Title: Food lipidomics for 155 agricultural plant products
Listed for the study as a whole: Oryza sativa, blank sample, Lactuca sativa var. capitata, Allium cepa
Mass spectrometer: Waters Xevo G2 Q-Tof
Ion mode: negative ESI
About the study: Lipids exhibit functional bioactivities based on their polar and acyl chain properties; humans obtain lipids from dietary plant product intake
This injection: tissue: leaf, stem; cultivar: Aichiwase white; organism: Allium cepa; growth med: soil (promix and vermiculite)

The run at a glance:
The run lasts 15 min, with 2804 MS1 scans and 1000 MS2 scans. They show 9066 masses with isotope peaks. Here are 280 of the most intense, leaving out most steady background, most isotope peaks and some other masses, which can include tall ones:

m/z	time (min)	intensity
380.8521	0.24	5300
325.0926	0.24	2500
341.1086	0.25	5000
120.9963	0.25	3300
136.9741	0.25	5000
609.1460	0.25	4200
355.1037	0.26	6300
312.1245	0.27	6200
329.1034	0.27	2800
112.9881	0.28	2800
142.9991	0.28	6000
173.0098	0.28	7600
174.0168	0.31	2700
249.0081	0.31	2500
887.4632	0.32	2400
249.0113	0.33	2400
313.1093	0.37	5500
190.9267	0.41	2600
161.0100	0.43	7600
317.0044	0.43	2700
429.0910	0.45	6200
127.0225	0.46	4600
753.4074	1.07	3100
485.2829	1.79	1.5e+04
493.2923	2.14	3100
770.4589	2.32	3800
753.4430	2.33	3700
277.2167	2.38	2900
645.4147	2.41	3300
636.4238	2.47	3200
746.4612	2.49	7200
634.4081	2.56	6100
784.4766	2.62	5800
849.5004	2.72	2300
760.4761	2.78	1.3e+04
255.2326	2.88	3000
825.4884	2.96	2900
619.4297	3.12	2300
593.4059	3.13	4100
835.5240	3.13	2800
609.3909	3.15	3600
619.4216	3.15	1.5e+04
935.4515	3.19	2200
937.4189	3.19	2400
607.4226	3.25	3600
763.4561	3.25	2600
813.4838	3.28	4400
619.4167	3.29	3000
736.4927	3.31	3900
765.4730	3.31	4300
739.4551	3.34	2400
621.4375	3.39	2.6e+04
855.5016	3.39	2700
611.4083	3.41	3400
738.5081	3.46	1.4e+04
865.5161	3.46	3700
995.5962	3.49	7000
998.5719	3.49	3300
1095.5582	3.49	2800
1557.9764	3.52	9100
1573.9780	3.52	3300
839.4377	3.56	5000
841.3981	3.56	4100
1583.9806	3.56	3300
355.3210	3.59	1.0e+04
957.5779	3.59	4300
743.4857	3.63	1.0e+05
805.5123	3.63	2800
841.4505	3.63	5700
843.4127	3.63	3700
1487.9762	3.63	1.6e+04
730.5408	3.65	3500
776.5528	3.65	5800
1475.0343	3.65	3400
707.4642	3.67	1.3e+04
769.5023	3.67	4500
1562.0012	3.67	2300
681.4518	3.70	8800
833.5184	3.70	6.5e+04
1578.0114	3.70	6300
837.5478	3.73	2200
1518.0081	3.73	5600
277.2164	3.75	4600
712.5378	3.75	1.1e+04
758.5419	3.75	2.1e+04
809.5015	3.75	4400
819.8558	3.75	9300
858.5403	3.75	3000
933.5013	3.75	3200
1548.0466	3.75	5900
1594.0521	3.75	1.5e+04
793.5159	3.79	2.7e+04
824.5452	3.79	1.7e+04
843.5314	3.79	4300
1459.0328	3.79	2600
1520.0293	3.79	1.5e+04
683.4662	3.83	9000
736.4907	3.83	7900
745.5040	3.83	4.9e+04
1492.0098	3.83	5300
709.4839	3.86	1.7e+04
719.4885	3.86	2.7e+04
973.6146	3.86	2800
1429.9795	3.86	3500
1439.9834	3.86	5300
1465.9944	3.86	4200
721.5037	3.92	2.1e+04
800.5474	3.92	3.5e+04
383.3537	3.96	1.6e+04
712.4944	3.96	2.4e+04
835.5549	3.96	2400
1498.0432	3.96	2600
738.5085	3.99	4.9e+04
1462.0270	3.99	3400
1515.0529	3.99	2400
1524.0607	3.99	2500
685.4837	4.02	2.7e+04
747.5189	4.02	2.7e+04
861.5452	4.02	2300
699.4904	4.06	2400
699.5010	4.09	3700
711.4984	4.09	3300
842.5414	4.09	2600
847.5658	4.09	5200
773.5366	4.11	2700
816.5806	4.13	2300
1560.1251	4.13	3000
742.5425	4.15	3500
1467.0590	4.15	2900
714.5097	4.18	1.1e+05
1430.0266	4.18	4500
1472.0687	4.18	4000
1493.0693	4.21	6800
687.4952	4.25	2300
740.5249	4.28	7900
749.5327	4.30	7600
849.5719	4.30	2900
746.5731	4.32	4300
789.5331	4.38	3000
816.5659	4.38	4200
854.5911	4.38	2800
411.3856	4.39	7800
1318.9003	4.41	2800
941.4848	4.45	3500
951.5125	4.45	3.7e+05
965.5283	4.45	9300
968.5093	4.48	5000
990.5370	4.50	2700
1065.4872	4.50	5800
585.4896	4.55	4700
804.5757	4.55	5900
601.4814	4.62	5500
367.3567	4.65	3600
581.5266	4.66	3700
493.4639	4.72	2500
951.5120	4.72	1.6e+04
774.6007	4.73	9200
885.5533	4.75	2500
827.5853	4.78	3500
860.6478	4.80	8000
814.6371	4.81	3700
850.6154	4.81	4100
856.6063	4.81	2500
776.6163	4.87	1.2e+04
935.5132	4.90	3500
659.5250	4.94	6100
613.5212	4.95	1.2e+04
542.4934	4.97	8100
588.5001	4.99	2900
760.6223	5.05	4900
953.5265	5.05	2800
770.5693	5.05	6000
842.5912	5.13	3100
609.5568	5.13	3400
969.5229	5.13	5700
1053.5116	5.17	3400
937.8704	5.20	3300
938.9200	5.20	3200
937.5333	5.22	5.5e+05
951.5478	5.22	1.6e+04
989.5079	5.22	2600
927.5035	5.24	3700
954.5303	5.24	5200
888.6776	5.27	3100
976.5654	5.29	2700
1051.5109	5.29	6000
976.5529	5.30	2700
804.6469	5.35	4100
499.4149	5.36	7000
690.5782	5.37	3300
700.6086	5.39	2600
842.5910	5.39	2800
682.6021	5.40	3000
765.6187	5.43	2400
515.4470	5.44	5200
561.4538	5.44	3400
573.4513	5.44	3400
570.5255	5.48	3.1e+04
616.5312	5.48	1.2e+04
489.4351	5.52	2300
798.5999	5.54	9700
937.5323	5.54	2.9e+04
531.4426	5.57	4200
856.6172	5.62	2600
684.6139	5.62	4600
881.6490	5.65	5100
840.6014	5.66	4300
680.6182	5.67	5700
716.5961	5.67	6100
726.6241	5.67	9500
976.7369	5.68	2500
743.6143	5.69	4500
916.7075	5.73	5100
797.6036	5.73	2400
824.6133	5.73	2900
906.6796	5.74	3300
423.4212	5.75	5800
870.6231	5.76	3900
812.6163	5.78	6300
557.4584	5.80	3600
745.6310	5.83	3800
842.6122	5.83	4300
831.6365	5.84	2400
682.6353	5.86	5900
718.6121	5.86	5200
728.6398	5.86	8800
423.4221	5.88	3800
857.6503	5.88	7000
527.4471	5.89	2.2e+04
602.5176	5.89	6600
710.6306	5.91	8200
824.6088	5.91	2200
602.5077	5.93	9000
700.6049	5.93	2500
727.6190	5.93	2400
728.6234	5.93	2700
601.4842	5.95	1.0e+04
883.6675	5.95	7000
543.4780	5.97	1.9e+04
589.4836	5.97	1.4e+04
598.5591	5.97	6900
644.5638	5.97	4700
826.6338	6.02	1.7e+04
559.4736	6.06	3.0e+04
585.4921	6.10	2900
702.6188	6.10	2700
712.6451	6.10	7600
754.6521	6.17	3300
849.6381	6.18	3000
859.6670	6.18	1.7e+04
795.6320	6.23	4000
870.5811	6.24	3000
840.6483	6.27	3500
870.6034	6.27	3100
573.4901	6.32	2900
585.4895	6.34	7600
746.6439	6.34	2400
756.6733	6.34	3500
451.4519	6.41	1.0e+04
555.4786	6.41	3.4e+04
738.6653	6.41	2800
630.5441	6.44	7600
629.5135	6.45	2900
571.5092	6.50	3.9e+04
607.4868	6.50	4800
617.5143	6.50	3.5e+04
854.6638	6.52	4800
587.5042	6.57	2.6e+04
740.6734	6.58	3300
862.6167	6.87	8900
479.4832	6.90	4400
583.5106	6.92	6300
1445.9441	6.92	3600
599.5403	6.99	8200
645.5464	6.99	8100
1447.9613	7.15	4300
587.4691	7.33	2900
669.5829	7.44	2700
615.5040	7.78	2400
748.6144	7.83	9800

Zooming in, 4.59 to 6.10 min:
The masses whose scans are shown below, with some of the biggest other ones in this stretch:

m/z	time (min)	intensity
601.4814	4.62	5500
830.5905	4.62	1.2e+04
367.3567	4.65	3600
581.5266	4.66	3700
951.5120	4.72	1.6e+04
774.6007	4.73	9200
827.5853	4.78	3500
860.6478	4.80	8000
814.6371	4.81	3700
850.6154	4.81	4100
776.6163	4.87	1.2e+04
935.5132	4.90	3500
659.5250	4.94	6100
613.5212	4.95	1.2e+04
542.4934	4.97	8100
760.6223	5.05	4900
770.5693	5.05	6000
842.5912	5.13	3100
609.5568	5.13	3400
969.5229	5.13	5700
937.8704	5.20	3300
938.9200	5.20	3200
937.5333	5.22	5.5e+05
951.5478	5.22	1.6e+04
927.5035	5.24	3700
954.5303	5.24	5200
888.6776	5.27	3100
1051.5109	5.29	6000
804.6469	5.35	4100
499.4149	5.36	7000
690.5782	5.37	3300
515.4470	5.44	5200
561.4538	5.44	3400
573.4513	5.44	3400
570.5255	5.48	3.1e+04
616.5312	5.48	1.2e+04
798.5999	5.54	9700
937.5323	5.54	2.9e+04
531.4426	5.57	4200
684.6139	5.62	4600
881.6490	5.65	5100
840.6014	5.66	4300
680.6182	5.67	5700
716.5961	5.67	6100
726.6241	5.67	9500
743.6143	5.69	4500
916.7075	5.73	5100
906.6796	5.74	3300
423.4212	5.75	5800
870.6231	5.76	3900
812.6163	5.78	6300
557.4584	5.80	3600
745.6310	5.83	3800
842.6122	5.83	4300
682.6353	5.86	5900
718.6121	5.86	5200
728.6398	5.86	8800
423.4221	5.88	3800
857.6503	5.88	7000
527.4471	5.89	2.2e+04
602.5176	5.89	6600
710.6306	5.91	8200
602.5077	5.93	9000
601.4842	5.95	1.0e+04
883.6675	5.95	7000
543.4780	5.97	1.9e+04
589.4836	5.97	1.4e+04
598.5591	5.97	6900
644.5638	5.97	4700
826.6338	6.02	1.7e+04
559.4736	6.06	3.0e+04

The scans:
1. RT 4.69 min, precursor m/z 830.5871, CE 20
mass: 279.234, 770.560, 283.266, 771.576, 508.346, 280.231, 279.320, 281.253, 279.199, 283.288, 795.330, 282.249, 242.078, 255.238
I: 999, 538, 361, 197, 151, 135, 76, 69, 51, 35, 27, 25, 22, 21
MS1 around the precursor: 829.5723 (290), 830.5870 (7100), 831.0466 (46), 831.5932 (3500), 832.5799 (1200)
A weak lead: PC 36:2, C44H84NO8P, [M+HCOO]-. A better scan would help confirm this. Estimated probability 0.52.
Assigned peaks:
m/z 283.266 C18H35O2-
m/z 280.231 C17H30NO2-
m/z 279.234 C18H31O2-

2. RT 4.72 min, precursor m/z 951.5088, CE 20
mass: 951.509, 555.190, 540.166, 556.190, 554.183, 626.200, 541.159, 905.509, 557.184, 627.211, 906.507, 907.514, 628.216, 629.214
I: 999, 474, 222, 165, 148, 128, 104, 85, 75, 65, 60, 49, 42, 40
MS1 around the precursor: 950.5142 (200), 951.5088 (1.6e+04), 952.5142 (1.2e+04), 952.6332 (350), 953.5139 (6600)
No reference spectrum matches. No formula scored well. Precursor loses CO2 to 907.514, CH2O2 to 905.509.

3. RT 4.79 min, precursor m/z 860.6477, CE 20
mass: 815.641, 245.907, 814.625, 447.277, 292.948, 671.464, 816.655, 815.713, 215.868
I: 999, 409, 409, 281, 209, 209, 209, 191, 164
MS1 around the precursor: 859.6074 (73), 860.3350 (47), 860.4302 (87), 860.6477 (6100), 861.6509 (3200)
Tentative composition C47H90NO12-. Some main peaks are unassigned, so the spectrum may be mixed.

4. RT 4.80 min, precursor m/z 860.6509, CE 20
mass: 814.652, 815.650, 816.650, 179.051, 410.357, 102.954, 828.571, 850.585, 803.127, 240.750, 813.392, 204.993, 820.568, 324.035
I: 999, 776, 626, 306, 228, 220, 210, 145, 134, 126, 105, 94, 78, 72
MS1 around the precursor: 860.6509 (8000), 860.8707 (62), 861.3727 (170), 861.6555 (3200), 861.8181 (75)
Tentative composition C47H90NO12-.

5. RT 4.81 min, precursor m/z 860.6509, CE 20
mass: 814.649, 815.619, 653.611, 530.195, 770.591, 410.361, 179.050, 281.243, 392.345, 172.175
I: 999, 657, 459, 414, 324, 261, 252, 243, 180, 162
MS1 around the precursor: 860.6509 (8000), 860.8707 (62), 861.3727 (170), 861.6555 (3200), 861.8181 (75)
Tentative composition C47H90NO12-. Estimated probability 0.72.
Assigned peaks:
m/z 815.619 C46H87O11- (loss of CH3NO)
m/z 814.649 C46H88NO10- (loss of CH2O2)
m/z 770.591 C47H80NO7-
m/z 653.611 C41H81O5-
m/z 410.361 C25H48NO3-
m/z 179.050 C13H7O-

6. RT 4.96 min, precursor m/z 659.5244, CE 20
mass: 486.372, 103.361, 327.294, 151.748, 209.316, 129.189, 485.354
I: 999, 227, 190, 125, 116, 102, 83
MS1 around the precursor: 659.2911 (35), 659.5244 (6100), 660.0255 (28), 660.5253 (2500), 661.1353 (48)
Ion formula C41H71O6-; adduct and structure open. Another ion of the same compound would help confirm this. Estimated probability 0.95.

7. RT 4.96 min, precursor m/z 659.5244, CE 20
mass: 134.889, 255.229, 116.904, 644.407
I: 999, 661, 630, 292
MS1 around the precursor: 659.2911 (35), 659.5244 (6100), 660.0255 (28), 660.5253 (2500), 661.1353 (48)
Ion formula C41H71O6-; adduct and structure open. Another ion of the same compound would help confirm this. Some main peaks are unassigned, so the spectrum may be mixed.

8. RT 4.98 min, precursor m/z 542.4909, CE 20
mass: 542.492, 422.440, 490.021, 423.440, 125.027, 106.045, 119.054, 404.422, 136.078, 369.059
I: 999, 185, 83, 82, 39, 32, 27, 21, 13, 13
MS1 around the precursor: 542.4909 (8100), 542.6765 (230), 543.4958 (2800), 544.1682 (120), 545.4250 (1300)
Ion formula C36H64NO2-; adduct and structure open. A better scan would help confirm this.

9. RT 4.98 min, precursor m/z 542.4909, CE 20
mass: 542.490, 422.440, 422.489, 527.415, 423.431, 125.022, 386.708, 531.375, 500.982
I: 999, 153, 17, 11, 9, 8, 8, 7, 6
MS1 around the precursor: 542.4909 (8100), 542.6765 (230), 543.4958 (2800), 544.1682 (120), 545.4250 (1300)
Tentatively N-[2-(4-hydroxyphenyl)ethyl]octacosanamide, CCCCCCCCCCCCCCCCCCCCCCCCCCCC(=O)NCCc1ccc(O)cc1 or a related isomer (C36H65NO2, [M-H]-). Estimated probability 0.70. Class: Phenols.
Assigned peaks:
m/z 542.490 C36H64NO2- precursor
m/z 422.440 C28H56NO-

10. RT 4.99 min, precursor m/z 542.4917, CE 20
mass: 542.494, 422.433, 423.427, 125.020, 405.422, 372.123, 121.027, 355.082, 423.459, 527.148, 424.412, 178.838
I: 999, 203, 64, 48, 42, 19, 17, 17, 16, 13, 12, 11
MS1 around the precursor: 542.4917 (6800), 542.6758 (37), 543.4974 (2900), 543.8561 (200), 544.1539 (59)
Tentatively N-[2-(4-hydroxyphenyl)ethyl]octacosanamide, CCCCCCCCCCCCCCCCCCCCCCCCCCCC(=O)NCCc1ccc(O)cc1 or a related isomer (C36H65NO2, [M-H]-). Estimated probability 0.67. Class: Phenols. A better scan would help confirm this.
Assigned peaks:
m/z 542.494 C36H64NO2- precursor
m/z 424.412 C27H54NO2-
m/z 423.459 C29H59O-
m/z 422.433 C28H56NO-

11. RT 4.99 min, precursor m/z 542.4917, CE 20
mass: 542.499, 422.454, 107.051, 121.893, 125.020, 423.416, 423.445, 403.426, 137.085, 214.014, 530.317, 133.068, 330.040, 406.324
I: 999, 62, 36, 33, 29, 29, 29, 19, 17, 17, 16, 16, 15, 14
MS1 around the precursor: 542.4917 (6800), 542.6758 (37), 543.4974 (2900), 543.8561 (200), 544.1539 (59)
Ion formula C36H64NO2-; adduct and structure open. A better scan would help confirm this.

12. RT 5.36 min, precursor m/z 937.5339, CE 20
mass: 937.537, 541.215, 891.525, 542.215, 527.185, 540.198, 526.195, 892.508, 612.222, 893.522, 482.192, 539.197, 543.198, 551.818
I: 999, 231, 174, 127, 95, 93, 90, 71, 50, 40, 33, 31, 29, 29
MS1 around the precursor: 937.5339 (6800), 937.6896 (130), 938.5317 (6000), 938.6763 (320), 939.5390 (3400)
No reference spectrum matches. No formula scored well. Precursor loses CH3NO to 892.508, CH2O2 to 891.525.

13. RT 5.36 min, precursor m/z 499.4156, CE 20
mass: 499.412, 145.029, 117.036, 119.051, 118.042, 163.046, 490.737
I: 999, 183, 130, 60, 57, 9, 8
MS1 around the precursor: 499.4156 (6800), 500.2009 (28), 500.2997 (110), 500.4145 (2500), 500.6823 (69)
[M-H]- of C33H56O3; probably tetracosyl 3-(4-hydroxyphenyl)prop-2-enoate, CCCCCCCCCCCCCCCCCCCCCCCCOC(=O)C=Cc1ccc(O)cc1 or a near isomer. Estimated probability 0.74. Class: Cinnamic acids and derivatives.
Assigned peaks:
m/z 499.412 C33H55O3- precursor
m/z 145.029 C9H5O2-
m/z 119.051 C8H7O-
m/z 117.036 C8H5O-

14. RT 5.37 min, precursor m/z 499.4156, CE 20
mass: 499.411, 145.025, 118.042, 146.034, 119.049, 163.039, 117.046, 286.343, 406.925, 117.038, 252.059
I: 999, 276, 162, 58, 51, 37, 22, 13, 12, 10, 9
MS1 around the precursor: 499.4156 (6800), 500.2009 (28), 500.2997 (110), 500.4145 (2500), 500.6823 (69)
Ion formula C33H55O3-; adduct and structure open. A better scan would help confirm this.

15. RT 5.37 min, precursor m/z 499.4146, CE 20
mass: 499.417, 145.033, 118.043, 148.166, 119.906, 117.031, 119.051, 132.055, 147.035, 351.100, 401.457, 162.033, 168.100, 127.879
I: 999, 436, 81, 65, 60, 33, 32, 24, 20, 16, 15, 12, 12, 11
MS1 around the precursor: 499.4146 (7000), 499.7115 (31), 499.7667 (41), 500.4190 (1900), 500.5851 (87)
Ion formula C33H55O3-; adduct and structure open. A better scan would help confirm this.

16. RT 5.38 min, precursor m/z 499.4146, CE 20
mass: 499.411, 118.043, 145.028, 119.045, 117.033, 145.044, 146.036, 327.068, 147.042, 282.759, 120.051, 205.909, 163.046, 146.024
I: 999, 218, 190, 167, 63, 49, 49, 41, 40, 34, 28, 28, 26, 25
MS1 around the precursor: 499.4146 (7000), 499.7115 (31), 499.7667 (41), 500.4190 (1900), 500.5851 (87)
Tentatively tetracosyl 3-(4-hydroxyphenyl)prop-2-enoate, CCCCCCCCCCCCCCCCCCCCCCCCOC(=O)C=Cc1ccc(O)cc1 or a related isomer (C33H56O3, [M-H]-). Estimated probability 0.69. Class: Cinnamic acids and derivatives. A better scan would help confirm this.
Assigned peaks:
m/z 499.411 C33H55O3- precursor
m/z 145.028 C9H5O2-
m/z 117.033 C8H5O-

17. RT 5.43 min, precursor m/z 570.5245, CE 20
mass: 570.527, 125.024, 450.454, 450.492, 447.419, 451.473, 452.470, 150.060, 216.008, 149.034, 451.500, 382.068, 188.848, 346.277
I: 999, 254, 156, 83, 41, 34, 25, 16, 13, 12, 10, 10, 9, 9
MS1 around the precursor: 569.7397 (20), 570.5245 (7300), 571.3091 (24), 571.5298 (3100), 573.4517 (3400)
Ion formula C38H68NO2-; adduct and structure open. A better scan would help confirm this.

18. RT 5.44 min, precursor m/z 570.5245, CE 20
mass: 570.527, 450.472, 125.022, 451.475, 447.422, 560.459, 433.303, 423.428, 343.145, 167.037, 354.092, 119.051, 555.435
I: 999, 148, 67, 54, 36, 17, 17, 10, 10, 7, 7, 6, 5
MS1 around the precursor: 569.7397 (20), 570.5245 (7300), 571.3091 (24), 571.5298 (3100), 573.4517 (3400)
Tentatively N-[2-(4-hydroxyphenyl)ethyl]triacontanamide, CCCCCCCCCCCCCCCCCCCCCCCCCCCCCC(=O)NCCc1ccc(O)cc1 or a related isomer (C38H69NO2, [M-H]-). Estimated probability 0.54. Class: Phenols.
Assigned peaks:
m/z 570.527 C38H68NO2- precursor
m/z 450.472 C30H60NO-
m/z 447.422 C30H55O2-

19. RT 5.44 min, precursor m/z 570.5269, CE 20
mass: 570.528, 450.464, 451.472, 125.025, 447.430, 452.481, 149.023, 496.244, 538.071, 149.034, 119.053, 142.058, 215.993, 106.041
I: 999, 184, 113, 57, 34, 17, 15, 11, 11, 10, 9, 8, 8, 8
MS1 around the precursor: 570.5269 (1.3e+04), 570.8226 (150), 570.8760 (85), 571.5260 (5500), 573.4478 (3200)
[M-H]- of C38H69NO2; probably N-[2-(4-hydroxyphenyl)ethyl]triacontanamide, CCCCCCCCCCCCCCCCCCCCCCCCCCCCCC(=O)NCCc1ccc(O)cc1 or a near isomer. Estimated probability 0.71. Class: Phenols. A better scan would help confirm this.
Assigned peaks:
m/z 570.528 C38H68NO2- precursor
m/z 452.481 C30H62NO-
m/z 450.464 C30H60NO-

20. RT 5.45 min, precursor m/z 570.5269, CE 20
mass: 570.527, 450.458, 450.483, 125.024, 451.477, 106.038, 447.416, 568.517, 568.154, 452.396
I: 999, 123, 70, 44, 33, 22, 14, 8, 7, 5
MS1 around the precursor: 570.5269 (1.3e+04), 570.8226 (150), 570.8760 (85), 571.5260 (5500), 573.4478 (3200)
Ion formula C38H68NO2-; adduct and structure open. A better scan would help confirm this.

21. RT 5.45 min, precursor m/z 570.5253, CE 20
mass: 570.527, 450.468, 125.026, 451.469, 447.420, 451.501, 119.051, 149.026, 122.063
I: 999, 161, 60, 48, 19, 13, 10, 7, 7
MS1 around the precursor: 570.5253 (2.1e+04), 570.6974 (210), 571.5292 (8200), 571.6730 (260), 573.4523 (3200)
Tentatively N-[2-(4-hydroxyphenyl)ethyl]triacontanamide, CCCCCCCCCCCCCCCCCCCCCCCCCCCCCC(=O)NCCc1ccc(O)cc1 or a related isomer (C38H69NO2, [M-H]-). Estimated probability 0.55. Class: Phenols.
Assigned peaks:
m/z 570.527 C38H68NO2- precursor
m/z 450.468 C30H60NO-
m/z 447.420 C30H55O2-
m/z 122.063 C7H8NO-
m/z 119.051 C8H7O-

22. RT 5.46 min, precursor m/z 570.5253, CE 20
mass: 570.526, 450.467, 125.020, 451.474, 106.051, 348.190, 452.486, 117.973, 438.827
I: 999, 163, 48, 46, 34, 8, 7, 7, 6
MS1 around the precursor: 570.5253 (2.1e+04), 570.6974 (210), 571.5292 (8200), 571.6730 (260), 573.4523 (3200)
Tentatively N-[2-(4-hydroxyphenyl)ethyl]triacontanamide, CCCCCCCCCCCCCCCCCCCCCCCCCCCCCC(=O)NCCc1ccc(O)cc1 or a related isomer (C38H69NO2, [M-H]-). Estimated probability 0.55. Class: Phenols.
Assigned peaks:
m/z 570.526 C38H68NO2- precursor
m/z 452.486 C30H62NO-
m/z 450.467 C30H60NO-

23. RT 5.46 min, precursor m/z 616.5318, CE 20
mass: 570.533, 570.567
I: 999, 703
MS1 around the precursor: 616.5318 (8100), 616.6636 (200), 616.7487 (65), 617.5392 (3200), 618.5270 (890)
Elutes with scan 19, and together they fit one molecule, C38H69NO2, as [M-H]- there and [M+HCOO]- here. So this ion is probably C39H70NO4-.

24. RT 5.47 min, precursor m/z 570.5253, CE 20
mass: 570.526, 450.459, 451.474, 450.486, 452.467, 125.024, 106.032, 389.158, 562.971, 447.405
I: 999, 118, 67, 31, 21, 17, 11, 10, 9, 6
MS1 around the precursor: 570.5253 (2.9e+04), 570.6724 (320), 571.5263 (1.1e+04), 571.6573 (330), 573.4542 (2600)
Ion formula C38H68NO2-; adduct and structure open. A better scan would help confirm this.

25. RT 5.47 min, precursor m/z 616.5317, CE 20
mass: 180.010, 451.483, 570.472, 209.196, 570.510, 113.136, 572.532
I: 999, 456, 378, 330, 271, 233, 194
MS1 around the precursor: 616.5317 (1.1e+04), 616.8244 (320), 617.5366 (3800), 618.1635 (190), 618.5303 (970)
Comes out with scan 19, and the two masses fit one molecule, C38H69NO2, as [M-H]- there and [M+HCOO]- here. The ion is then C39H70NO4-.

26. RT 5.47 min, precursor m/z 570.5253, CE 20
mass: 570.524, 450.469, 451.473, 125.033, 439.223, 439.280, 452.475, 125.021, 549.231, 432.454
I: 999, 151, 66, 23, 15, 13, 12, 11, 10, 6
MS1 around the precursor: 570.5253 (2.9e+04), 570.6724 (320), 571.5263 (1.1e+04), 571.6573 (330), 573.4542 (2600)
Tentatively N-[2-(4-hydroxyphenyl)ethyl]triacontanamide, CCCCCCCCCCCCCCCCCCCCCCCCCCCCCC(=O)NCCc1ccc(O)cc1 or a related isomer (C38H69NO2, [M-H]-). Estimated probability 0.55. Class: Phenols.
Assigned peaks:
m/z 570.524 C38H68NO2- precursor
m/z 450.469 C30H60NO-

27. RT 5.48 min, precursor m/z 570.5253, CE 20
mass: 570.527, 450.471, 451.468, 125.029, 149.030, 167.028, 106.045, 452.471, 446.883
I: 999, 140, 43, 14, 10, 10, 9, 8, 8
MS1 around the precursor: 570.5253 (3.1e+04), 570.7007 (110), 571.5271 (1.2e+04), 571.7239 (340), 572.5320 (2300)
[M-H]- of C38H69NO2; probably N-[2-(4-hydroxyphenyl)ethyl]triacontanamide, CCCCCCCCCCCCCCCCCCCCCCCCCCCCCC(=O)NCCc1ccc(O)cc1 or a near isomer. Estimated probability 0.71. Class: Phenols. A better scan would help confirm this.
Assigned peaks:
m/z 570.527 C38H68NO2- precursor
m/z 450.471 C30H60NO-

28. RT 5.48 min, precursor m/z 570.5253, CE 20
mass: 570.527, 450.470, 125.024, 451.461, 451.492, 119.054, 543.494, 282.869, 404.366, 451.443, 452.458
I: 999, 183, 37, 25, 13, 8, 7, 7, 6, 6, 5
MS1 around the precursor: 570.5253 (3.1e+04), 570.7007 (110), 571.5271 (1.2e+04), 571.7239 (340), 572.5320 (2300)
Tentatively N-[2-(4-hydroxyphenyl)ethyl]triacontanamide, CCCCCCCCCCCCCCCCCCCCCCCCCCCCCC(=O)NCCc1ccc(O)cc1 or a related isomer (C38H69NO2, [M-H]-). Estimated probability 0.53. Class: Phenols. A better scan would help confirm this.
Assigned peaks:
m/z 570.527 C38H68NO2- precursor
m/z 451.492 C31H63O-
m/z 450.470 C30H60NO-

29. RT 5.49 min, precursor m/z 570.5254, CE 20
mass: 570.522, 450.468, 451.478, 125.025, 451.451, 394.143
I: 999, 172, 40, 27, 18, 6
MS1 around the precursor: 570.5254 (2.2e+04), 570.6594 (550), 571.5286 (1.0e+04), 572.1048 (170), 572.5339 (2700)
Tentatively N-[2-(4-hydroxyphenyl)ethyl]triacontanamide, CCCCCCCCCCCCCCCCCCCCCCCCCCCCCC(=O)NCCc1ccc(O)cc1 or a related isomer (C38H69NO2, [M-H]-). Estimated probability 0.57. Class: Phenols.
Assigned peaks:
m/z 570.522 C38H68NO2- precursor
m/z 451.451 C30H59O2-
m/z 450.468 C30H60NO-

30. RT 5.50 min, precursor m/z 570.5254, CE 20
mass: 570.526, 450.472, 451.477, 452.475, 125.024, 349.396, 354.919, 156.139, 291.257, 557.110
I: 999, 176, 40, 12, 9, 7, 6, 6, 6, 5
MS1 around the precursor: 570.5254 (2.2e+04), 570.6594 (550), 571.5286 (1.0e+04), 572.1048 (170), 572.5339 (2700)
Tentatively N-[2-(4-hydroxyphenyl)ethyl]triacontanamide, CCCCCCCCCCCCCCCCCCCCCCCCCCCCCC(=O)NCCc1ccc(O)cc1 or a related isomer (C38H69NO2, [M-H]-). Estimated probability 0.56. Class: Phenols.
Assigned peaks:
m/z 570.526 C38H68NO2- precursor
m/z 450.472 C30H60NO-

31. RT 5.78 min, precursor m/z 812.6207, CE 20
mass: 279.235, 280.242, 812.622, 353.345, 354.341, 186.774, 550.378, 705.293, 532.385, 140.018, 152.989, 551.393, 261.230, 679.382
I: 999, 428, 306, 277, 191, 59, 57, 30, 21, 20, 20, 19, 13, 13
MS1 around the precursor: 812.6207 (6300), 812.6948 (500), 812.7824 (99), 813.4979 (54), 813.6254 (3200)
phosphatidylethanolamine; PE 18:2_23:0; C46H88NO8P; [M-H]-.
Assigned peaks:
m/z 812.622 C46H87NO8P- precursor
m/z 354.341 C22H44NO2-
m/z 353.345 C23H45O2-
m/z 279.235 C18H31O2-

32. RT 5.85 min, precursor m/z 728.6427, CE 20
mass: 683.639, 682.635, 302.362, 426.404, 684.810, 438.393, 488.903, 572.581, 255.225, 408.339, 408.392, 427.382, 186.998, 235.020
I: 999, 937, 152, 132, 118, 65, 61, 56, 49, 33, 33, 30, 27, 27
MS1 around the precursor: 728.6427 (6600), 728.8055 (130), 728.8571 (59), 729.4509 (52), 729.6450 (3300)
Ion formula C43H86NO7-; adduct and structure open. Estimated probability 1.00. Class: Sphingolipids.
Assigned peaks:
m/z 682.635 C42H84NO5- (loss of CH2O2)
m/z 438.393 C27H52NO3-

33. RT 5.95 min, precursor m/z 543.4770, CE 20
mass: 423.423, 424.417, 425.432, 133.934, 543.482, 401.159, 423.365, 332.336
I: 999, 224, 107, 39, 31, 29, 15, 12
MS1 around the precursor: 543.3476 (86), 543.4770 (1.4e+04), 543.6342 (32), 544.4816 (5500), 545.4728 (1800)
[M-H]- of C36H64O3; probably Bongardol, CCCCCCCCCCCCCCCCCCCCCCCCCCCC(=O)OCCc1ccc(O)cc1 or a near isomer. Estimated probability 0.72. Class: Phenols.
Assigned peaks:
m/z 543.482 C36H63O3- precursor
m/z 425.432 C28H57O2-
m/z 423.423 C28H55O2-

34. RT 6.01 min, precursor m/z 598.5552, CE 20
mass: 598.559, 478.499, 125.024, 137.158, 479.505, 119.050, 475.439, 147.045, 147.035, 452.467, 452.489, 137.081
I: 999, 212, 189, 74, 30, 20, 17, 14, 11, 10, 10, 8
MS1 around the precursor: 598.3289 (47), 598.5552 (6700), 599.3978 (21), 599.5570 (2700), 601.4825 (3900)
Tentatively N-[2-(4-hydroxyphenyl)ethyl]dotriacontanamide, CCCCCCCCCCCCCCCCCCCCCCCCCCCCCCCC(=O)NCCc1ccc(O)cc1 or a related isomer (C40H73NO2, [M-H]-).

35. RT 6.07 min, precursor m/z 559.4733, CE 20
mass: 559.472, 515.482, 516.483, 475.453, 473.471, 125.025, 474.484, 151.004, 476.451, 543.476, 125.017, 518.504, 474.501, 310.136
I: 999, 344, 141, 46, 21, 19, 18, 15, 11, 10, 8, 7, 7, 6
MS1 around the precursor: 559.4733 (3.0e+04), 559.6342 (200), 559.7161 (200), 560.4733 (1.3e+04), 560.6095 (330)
Ion C36H63O4-, likely [M-H]- of C36H64O4; structure open. Estimated probability 0.98. Class: Organooxygen compounds.
Assigned peaks:
m/z 559.472 C36H63O4- precursor
m/z 515.482 C35H63O2- (loss of CO2)
m/z 475.453 C32H59O2- (loss of C4H4O2)
m/z 473.471 C33H61O- (loss of C3H2O3)
m/z 125.025 C6H5O3-

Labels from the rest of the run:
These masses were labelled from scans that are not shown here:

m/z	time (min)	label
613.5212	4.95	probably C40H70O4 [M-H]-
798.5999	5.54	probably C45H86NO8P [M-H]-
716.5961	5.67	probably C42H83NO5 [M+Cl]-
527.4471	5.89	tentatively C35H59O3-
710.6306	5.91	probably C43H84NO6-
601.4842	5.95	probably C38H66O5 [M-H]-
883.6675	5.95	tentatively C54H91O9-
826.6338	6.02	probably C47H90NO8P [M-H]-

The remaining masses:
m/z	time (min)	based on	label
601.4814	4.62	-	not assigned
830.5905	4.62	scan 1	tentatively PC 36:2, C44H84NO8P [M+HCOO]-
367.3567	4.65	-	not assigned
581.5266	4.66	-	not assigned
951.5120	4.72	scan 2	not assigned
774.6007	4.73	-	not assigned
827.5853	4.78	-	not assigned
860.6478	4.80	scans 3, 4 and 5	tentatively C47H90NO12- (the spectrum may be mixed), which with 814.6371 and 850.6154 fits [M+HCOO]- of C46H89NO10
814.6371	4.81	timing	probably [M-H]- of the molecule that gives 860.6478 (tentatively C46H89NO10)
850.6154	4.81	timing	probably [M+Cl]- of the molecule that gives 860.6478 (tentatively C46H89NO10)
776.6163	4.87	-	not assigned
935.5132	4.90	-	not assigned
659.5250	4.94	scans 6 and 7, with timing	probably [M+HCOO]- of the molecule that gives 613.5212 (C40H70O4)
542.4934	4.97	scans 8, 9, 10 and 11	tentatively N-[2-(4-hydroxyphenyl)ethyl]octacosanamide or an isomer, C36H65NO2 [M-H]-
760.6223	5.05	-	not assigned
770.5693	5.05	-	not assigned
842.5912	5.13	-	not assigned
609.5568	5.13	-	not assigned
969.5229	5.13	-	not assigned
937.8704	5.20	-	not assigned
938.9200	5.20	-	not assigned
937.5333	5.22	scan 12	not assigned
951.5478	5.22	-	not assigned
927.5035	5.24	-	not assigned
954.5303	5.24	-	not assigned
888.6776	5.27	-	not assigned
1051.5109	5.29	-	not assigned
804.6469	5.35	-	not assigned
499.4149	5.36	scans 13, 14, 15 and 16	likely tetracosyl 3-(4-hydroxyphenyl)prop-2-enoate or an isomer, C33H56O3 [M-H]-
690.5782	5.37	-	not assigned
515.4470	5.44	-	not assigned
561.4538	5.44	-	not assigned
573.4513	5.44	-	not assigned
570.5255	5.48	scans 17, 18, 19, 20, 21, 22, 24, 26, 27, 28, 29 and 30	likely N-[2-(4-hydroxyphenyl)ethyl]triacontanamide or an isomer, C38H69NO2 [M-H]-
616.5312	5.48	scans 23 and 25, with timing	probably [M+HCOO]- of the molecule that gives 570.5255 (likely N-[2-(4-hydroxyphenyl)ethyl]triacontanamide or an isomer)
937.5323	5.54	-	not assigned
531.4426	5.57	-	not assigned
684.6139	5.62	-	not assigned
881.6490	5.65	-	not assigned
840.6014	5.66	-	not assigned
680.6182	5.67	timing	probably [M-H]- of the molecule that gives 716.5961 (C42H83NO5)
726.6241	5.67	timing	probably [M+HCOO]- of the molecule that gives 716.5961 (C42H83NO5)
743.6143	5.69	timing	probably [M+NO3]- of the molecule that gives 716.5961 (C42H83NO5)
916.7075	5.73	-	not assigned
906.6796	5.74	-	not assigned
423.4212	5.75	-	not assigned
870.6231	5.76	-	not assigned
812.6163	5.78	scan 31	PE 18:2_23:0, C46H88NO8P [M-H]-
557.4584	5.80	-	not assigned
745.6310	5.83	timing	probably [M+NO3]- of the molecule that gives 728.6398 (C42H85NO5)
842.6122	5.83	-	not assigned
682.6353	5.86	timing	probably [M-H]- of the molecule that gives 728.6398 (C42H85NO5)
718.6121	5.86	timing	probably [M+Cl]- of the molecule that gives 728.6398 (C42H85NO5)
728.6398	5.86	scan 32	C43H86NO7-, which with 682.6353, 718.6121 and 745.6310 fits [M+HCOO]- of C42H85NO5
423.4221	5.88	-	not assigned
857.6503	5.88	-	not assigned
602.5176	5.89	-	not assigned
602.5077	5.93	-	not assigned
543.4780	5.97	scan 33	likely Bongardol or an isomer, C36H64O3 [M-H]-
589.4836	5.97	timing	probably [M+HCOO]- of the molecule that gives 543.4780 (likely Bongardol or an isomer)
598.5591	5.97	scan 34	tentatively N-[2-(4-hydroxyphenyl)ethyl]dotriacontanamide or an isomer, C40H73NO2 [M-H]-
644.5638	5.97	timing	probably [M+HCOO]- of the molecule that gives 598.5591 (C40H73NO2)
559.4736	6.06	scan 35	probably C36H64O4 [M-H]-

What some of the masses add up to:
- At 4.80 min, 3 masses probably come from one molecule, C46H89NO10: 860.6478 [M+HCOO]-, 814.6371 [M-H]- and 850.6154 [M+Cl]-.
- At 4.95 min, 2 masses probably come from one molecule, C40H70O4: 613.5212 [M-H]- and 659.5250 [M+HCOO]-.
- At 5.48 min, 2 masses probably come from one molecule, likely N-[2-(4-hydroxyphenyl)ethyl]triacontanamide or an isomer (C38H69NO2): 570.5255 [M-H]- and 616.5312 [M+HCOO]-.
- At 5.67 min, 4 masses probably come from one molecule, C42H83NO5: 716.5961 [M+Cl]-, 680.6182 [M-H]-, 726.6241 [M+HCOO]- and 743.6143 [M+NO3]-.
- At 5.86 min, 4 masses probably come from one molecule, C42H85NO5: 728.6398 [M+HCOO]-, 682.6353 [M-H]-, 718.6121 [M+Cl]- and 745.6310 [M+NO3]-.
- At 5.97 min, 2 masses probably come from one molecule, likely Bongardol or an isomer (C36H64O3): 543.4780 [M-H]- and 589.4836 [M+HCOO]-.
- At 5.97 min, 2 masses probably come from one molecule, tentatively N-[2-(4-hydroxyphenyl)ethyl]dotriacontanamide or an isomer (C40H73NO2): 598.5591 [M-H]- and 644.5638 [M+HCOO]-.